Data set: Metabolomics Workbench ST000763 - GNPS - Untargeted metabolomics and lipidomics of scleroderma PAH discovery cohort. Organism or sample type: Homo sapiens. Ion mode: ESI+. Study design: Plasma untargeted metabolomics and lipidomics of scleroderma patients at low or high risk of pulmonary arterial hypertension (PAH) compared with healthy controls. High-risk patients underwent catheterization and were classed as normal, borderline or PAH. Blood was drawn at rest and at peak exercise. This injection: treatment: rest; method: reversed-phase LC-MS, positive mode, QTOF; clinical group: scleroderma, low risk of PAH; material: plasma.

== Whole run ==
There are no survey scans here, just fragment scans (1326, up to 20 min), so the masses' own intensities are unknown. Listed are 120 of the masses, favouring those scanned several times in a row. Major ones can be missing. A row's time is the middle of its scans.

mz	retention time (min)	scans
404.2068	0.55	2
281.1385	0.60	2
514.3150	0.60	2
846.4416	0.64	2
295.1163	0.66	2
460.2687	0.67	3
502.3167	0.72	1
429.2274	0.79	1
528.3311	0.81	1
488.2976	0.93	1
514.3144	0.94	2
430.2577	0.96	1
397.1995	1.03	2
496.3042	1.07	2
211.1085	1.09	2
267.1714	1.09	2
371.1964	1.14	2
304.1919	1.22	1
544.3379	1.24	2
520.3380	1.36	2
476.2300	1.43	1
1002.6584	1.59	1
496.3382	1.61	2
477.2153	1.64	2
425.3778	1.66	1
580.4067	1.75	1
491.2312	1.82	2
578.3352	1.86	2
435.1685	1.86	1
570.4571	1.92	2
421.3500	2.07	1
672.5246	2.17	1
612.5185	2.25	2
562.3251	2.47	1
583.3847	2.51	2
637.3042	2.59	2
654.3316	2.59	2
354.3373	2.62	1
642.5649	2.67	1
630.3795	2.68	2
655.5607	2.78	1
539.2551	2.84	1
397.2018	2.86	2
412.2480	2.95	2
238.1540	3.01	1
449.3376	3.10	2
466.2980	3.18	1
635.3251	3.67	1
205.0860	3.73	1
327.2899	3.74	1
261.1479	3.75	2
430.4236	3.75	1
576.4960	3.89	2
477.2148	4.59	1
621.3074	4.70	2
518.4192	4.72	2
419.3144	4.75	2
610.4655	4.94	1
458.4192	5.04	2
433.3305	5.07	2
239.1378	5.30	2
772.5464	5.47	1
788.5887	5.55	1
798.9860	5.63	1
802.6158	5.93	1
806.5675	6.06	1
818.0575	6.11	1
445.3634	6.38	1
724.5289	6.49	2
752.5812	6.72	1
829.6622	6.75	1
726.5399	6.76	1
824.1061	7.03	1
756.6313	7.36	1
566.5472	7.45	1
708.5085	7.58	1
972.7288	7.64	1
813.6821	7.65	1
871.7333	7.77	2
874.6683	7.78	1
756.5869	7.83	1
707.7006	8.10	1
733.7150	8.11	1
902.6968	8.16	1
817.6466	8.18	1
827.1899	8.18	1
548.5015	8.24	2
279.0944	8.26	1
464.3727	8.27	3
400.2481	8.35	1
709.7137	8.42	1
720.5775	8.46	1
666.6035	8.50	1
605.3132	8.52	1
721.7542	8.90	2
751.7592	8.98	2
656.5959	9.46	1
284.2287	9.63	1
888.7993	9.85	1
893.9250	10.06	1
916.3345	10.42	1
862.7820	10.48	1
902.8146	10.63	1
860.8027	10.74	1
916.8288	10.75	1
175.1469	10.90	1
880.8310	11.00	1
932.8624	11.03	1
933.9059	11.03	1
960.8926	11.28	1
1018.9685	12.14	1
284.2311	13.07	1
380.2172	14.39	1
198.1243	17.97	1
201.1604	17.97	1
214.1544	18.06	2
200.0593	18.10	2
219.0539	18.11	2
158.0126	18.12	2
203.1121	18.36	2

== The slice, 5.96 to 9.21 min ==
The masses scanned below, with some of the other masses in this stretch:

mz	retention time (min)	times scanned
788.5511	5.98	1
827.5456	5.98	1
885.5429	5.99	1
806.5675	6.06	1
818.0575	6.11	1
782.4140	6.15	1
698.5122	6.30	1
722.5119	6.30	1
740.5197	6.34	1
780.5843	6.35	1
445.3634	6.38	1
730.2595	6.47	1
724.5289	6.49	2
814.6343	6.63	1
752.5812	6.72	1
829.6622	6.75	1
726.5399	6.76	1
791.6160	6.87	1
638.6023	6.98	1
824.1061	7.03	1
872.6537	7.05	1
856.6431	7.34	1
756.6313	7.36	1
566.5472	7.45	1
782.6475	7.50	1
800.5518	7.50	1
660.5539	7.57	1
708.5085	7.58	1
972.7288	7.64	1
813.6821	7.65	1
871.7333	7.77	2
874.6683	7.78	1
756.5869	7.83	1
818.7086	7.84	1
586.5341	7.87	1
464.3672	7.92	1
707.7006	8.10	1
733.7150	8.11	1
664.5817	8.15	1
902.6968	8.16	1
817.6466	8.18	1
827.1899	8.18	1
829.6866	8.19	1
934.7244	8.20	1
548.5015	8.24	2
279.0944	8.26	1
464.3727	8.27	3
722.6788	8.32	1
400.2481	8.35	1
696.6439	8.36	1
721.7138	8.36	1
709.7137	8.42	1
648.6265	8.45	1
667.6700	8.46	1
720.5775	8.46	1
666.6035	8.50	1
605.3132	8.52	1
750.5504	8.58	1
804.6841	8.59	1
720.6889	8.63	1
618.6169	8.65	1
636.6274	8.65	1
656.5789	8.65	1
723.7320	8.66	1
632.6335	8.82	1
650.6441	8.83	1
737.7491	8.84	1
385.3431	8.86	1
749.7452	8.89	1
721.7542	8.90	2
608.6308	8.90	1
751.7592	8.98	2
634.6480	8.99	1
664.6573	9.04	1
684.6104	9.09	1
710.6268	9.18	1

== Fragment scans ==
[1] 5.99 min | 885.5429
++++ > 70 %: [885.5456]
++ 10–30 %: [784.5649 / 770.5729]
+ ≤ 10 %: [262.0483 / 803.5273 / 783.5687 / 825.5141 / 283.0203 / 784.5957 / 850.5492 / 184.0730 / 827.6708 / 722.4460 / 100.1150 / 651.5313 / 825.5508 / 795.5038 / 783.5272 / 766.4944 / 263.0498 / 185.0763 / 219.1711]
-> Best ion formula, uncertain: C45H83NaO13P+.

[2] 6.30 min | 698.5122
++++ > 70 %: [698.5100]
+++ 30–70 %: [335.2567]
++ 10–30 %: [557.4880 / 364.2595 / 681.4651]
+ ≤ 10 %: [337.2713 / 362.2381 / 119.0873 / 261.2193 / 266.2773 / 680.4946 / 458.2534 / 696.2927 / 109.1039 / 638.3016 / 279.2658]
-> Likely the lipid PE O-34:4 (C39H72NO7P, [M+H]+). This scan alone may not settle the call.
Peaks: 698.5100 precursor; 364.2595 C18H39NO4P+; 335.2567 C21H35O3+

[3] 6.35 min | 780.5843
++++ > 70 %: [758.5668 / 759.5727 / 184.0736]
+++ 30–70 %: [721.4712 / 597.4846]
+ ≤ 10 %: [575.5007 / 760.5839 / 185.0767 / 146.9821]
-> Best ion formula, uncertain: C43H84NNaO7P+. The call may need more than this one scan.

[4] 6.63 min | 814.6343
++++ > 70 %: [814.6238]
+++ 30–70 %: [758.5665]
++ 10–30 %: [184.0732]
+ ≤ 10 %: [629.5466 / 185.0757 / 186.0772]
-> Best ion formula, uncertain: C46H89NO8P+.
Peaks: 814.6238 precursor; 758.5665 C42H81NO8P+; 184.0732 C5H15NO4P+

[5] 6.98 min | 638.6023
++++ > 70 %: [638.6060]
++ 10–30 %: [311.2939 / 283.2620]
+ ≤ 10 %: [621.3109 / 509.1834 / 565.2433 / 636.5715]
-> Best ion formula, uncertain: C40H80NO4+.
Peaks: 638.6060 precursor; 311.2939 C20H39O2+; 283.2620 C18H35O2+

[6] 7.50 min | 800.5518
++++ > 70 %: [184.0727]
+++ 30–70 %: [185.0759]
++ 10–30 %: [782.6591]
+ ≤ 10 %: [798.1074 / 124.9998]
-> Best ion formula, uncertain: C45H80NNaO7P+. This ion alone may not settle the call.

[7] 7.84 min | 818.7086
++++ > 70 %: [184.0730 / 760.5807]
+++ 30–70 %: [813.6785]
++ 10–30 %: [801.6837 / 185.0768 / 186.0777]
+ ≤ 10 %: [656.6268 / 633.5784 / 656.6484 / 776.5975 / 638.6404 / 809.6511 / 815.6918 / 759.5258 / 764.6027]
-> Likely the lipid SM 41:1;O2 (C46H93N2O6P, [M+NH4]+).

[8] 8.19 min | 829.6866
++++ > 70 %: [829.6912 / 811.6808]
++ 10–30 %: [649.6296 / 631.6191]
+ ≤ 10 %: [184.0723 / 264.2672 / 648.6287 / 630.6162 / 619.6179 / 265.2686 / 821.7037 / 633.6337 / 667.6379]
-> Tentatively the lipid HexCer 41:2;O3 (C47H89NO9, [M+NH4]+).
Peaks: 829.6912 precursor; 811.6808 C47H91N2O8+; 649.6296 C46H81O+; 648.6287 C42H82NO3+; 631.6191 C46H79+; 630.6162 C42H80NO2+; 619.6179 C45H79+; 264.2672 C18H34N+

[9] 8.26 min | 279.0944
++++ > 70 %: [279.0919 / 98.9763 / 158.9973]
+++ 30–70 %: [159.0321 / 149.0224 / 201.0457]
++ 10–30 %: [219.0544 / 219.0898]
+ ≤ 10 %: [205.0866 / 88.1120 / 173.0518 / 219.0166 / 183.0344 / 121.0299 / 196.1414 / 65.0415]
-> Composition C18H16OP+; not identified further. Some main peaks are unassigned, so the spectrum may be mixed.

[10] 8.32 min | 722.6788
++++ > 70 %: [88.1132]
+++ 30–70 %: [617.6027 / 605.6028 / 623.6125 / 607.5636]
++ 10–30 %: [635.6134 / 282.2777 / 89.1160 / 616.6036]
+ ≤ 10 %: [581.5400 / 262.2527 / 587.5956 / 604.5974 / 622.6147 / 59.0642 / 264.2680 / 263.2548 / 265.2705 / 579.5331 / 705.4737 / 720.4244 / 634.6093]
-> Best ion formula, uncertain: C49H88NO2+. This scan alone may not settle the call.
Peaks: 635.6134 C45H79O+; 623.6125 C44H79O+; 617.6027 C45H77+; 616.6036 C41H78NO2+; 605.6028 C44H77+; 282.2777 C18H36NO+; 264.2680 C18H34N+; 262.2527 C18H32N+

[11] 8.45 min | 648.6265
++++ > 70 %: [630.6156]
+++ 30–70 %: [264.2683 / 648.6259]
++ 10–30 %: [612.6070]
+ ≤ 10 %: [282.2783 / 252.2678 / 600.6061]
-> Fragments are those of a ceramide. Mass fits Cer 18:1;O2/24:1, C42H81NO3, as [M+H]+.
Peaks: 648.6259 precursor; 630.6156 C42H80NO2+; 612.6070 C42H78NO+; 282.2783 C18H36NO+; 264.2683 C18H34N+; 252.2678 C17H34N+

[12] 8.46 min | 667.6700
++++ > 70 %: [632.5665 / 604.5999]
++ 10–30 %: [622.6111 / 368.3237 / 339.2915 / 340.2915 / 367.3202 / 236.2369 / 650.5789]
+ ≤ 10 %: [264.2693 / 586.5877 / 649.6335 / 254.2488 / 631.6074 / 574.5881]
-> Best ion formula, uncertain: C42H87N2O3+. This ion alone may not settle the call.

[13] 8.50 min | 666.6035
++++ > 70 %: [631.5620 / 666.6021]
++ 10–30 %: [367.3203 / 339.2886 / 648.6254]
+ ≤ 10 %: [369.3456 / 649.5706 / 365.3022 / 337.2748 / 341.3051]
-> The fragments point to diacylglycerol: DG 18:1_20:1, C41H76O5, [M+NH4]+. Double-bond positions are not determined.
Peaks: 666.6021 precursor; 367.3203 C23H43O3+; 339.2886 C21H39O3+

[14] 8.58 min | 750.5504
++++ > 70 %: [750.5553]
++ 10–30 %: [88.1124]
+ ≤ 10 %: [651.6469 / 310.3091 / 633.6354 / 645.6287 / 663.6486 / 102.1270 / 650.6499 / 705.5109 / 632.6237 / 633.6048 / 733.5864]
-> Small ions: 102.1270 C6H16N+, 88.1124 C5H14N+.

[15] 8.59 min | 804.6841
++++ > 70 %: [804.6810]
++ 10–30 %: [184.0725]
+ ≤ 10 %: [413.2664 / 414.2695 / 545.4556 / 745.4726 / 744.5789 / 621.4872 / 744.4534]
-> [M+H]+ of PC O-38:0, C46H94NO7P (rule-based lipid annotation). Sum composition; the individual chains are not resolved.
Peaks: 804.6810 precursor; 621.4872 C34H70O7P+; 184.0725 C5H15NO4P+

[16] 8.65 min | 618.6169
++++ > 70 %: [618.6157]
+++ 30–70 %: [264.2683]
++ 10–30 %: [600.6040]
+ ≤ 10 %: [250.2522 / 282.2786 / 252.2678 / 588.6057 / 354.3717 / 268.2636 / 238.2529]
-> Composition C41H80NO2+; not identified further.
Peaks: 618.6157 precursor; 588.6057 C40H78NO+; 282.2786 C18H36NO+; 264.2683 C18H34N+; 252.2678 C17H34N+; 250.2522 C17H32N+

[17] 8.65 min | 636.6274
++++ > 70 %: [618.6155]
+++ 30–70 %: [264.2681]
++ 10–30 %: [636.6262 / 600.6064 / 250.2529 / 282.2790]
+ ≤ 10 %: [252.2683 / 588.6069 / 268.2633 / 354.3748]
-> Level 3: Cer 41:1;O2 | C41H81NO3 | [M+H]+.
Peaks: 636.6262 precursor; 618.6155 C41H80NO2+; 600.6064 C41H78NO+; 588.6069 C40H78NO+; 282.2790 C18H36NO+; 264.2681 C18H34N+; 252.2683 C17H34N+; 250.2529 C17H32N+

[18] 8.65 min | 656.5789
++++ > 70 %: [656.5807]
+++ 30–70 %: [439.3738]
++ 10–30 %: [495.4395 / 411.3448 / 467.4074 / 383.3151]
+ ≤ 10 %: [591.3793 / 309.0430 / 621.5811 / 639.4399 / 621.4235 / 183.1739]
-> triacylglycerol; TG 36:0; C39H74O6; [M+NH4]+. Sum composition; the individual chains are not resolved.
Peaks: 656.5807 precursor; 495.4395 C31H59O4+; 467.4074 C29H55O4+; 411.3448 C25H47O4+; 383.3151 C23H43O4+

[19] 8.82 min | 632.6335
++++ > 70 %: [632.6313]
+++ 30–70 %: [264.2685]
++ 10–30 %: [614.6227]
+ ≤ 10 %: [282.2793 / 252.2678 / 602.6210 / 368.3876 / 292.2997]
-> Composition C42H82NO2+; not identified further.
Peaks: 632.6313 precursor; 614.6227 C42H80NO+; 602.6210 C41H80NO+; 368.3876 C24H50NO+; 282.2793 C18H36NO+; 264.2685 C18H34N+; 252.2678 C17H34N+

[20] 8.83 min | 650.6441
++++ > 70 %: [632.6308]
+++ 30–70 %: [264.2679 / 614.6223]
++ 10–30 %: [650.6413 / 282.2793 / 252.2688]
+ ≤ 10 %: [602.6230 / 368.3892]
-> Lipid: Cer 18:1;O2/24:0 (C42H83NO3, [M+H]+). Double-bond positions are not determined.
Peaks: 650.6413 precursor; 632.6308 C42H82NO2+; 614.6223 C42H80NO+; 602.6230 C41H80NO+; 368.3892 C24H50NO+; 282.2793 C18H36NO+; 264.2679 C18H34N+; 252.2688 C17H34N+

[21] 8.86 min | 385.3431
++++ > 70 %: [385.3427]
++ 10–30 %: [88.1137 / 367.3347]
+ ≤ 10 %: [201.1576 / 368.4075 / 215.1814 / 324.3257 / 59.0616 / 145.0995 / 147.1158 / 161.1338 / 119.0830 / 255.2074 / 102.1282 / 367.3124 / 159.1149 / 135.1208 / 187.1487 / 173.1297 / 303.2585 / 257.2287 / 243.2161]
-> Mass differences fit H2O to 367.3347. Small ions: 102.1282 C6H16N+.

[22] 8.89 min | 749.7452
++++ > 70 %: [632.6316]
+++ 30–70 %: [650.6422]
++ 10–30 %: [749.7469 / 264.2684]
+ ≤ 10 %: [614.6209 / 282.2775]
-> Lipid Cer 48:2;O2 (C48H93NO3, [M+NH4]+); chains and positions are not fixed.
Peaks: 749.7469 precursor; 650.6422 C42H84NO3+; 632.6316 C42H82NO2+; 264.2684 C18H34N+

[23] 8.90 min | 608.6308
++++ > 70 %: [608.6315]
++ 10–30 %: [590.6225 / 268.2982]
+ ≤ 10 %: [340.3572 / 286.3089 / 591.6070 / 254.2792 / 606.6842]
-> C40H82NO2+; most likely C40H81NO2 as [M+H]+. No structure assigned.
Peaks: 608.6315 precursor; 591.6070 C40H79O2+; 590.6225 C40H80NO+; 340.3572 C22H46NO+; 286.3089 C18H40NO+

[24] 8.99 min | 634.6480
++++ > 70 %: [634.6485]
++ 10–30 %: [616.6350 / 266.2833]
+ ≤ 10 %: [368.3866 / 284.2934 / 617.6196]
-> Best ion formula, uncertain: C42H84NO2+. This ion alone may not settle the call.

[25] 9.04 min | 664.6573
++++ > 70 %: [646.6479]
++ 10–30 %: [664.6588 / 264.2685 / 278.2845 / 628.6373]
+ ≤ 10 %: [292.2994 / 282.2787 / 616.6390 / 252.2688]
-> Composition C43H86NO3+; not identified further. Class: Sphingolipids.
Peaks: 664.6588 precursor; 646.6479 C43H84NO2+; 628.6373 C43H82NO+; 292.2994 C20H38N+; 278.2845 C19H36N+; 264.2685 C18H34N+

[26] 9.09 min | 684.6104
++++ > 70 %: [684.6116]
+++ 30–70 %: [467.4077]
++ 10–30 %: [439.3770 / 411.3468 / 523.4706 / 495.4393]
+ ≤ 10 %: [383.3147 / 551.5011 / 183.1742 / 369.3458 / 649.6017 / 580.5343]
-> [M+NH4]+ of TG 38:0, C41H78O6 (rule-based lipid annotation).
Peaks: 684.6116 precursor; 551.5011 C35H67O4+; 523.4706 C33H63O4+; 495.4393 C31H59O4+; 467.4077 C29H55O4+; 439.3770 C27H51O4+; 411.3468 C25H47O4+; 383.3147 C23H43O4+

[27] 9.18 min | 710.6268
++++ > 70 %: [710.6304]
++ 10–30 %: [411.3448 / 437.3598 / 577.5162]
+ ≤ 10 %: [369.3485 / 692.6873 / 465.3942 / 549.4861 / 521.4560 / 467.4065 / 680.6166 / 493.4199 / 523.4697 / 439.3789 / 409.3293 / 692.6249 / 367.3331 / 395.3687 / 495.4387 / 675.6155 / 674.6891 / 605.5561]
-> Lipid: TG 40:1 (C43H80O6, [M+NH4]+). Only the total of carbons and double bonds is known.
Peaks: 710.6304 precursor; 680.6166 C42H82NO5+; 577.5162 C37H69O4+; 549.4861 C35H65O4+; 523.4697 C33H63O4+; 521.4560 C33H61O4+; 495.4387 C31H59O4+; 465.3942 C29H53O4+; 439.3789 C27H51O4+; 411.3448 C25H47O4+; 409.3293 C25H45O4+

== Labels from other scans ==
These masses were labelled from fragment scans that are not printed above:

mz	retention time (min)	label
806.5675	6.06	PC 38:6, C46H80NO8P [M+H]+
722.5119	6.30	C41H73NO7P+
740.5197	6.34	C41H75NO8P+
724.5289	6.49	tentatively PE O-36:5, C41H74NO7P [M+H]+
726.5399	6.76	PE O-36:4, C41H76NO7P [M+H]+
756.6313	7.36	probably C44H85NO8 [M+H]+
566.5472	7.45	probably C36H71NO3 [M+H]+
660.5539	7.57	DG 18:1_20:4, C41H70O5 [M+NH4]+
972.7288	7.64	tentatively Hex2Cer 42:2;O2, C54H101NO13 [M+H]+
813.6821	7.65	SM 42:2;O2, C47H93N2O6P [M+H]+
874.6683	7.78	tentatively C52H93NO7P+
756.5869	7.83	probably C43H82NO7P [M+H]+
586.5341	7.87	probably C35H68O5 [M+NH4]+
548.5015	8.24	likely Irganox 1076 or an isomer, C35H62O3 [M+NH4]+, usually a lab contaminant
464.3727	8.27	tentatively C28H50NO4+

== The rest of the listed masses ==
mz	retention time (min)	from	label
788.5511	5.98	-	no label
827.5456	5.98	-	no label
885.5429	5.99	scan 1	tentatively C45H83NaO13P+
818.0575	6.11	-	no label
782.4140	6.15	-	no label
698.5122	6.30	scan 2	likely PE O-34:4, C39H72NO7P [M+H]+
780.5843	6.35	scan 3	tentatively C43H84NNaO7P+
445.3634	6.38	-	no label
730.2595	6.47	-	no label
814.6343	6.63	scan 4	tentatively C46H89NO8P+
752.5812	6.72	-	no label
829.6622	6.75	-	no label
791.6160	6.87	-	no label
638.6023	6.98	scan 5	tentatively C40H80NO4+
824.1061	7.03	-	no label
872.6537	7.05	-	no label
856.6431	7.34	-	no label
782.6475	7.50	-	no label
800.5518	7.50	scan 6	tentatively C45H80NNaO7P+
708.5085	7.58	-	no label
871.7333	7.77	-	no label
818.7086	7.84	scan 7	likely SM 41:1;O2, C46H93N2O6P [M+NH4]+
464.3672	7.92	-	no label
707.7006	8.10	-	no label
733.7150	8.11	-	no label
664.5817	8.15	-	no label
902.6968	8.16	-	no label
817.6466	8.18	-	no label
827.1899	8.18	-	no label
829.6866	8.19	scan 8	tentatively HexCer 41:2;O3, C47H89NO9 [M+NH4]+
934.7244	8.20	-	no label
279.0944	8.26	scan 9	probably C18H16OP+ (the spectrum may be mixed)
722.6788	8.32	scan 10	tentatively C49H88NO2+
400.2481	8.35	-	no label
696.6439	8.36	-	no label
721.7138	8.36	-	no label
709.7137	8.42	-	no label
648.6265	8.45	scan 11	Cer 18:1;O2/24:1, C42H81NO3 [M+H]+
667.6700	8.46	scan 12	tentatively C42H87N2O3+
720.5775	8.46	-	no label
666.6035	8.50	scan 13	DG 18:1_20:1, C41H76O5 [M+NH4]+
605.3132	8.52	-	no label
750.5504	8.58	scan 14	no label
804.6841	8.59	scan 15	PC O-38:0, C46H94NO7P [M+H]+
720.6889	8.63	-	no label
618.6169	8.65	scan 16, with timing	probably [M+H-H2O]+ of the molecule that gives 636.6274 (Cer 41:1;O2)
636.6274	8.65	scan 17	Cer 41:1;O2, C41H81NO3 [M+H]+
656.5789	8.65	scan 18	TG 36:0, C39H74O6 [M+NH4]+
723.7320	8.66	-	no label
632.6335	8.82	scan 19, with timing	probably [M+H-H2O]+ of the molecule that gives 650.6441 (Cer 18:1;O2/24:0)
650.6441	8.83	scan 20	Cer 18:1;O2/24:0, C42H83NO3 [M+H]+
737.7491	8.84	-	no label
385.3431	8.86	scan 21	no label
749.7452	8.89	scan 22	Cer 48:2;O2, C48H93NO3 [M+NH4]+
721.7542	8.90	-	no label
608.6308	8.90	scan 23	probably C40H81NO2 [M+H]+
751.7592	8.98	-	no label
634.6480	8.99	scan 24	tentatively C42H84NO2+
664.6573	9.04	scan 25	C43H86NO3+
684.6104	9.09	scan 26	TG 38:0, C41H78O6 [M+NH4]+
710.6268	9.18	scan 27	TG 40:1, C43H80O6 [M+NH4]+

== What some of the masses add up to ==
- At 8.65 min, 2 masses probably come from one molecule, Cer 41:1;O2 (C41H81NO3): 636.6274 [M+H]+ and 618.6169 [M+H-H2O]+.
- At 8.83 min, 2 masses probably come from one molecule, Cer 18:1;O2/24:0 (C42H83NO3): 650.6441 [M+H]+ and 632.6335 [M+H-H2O]+.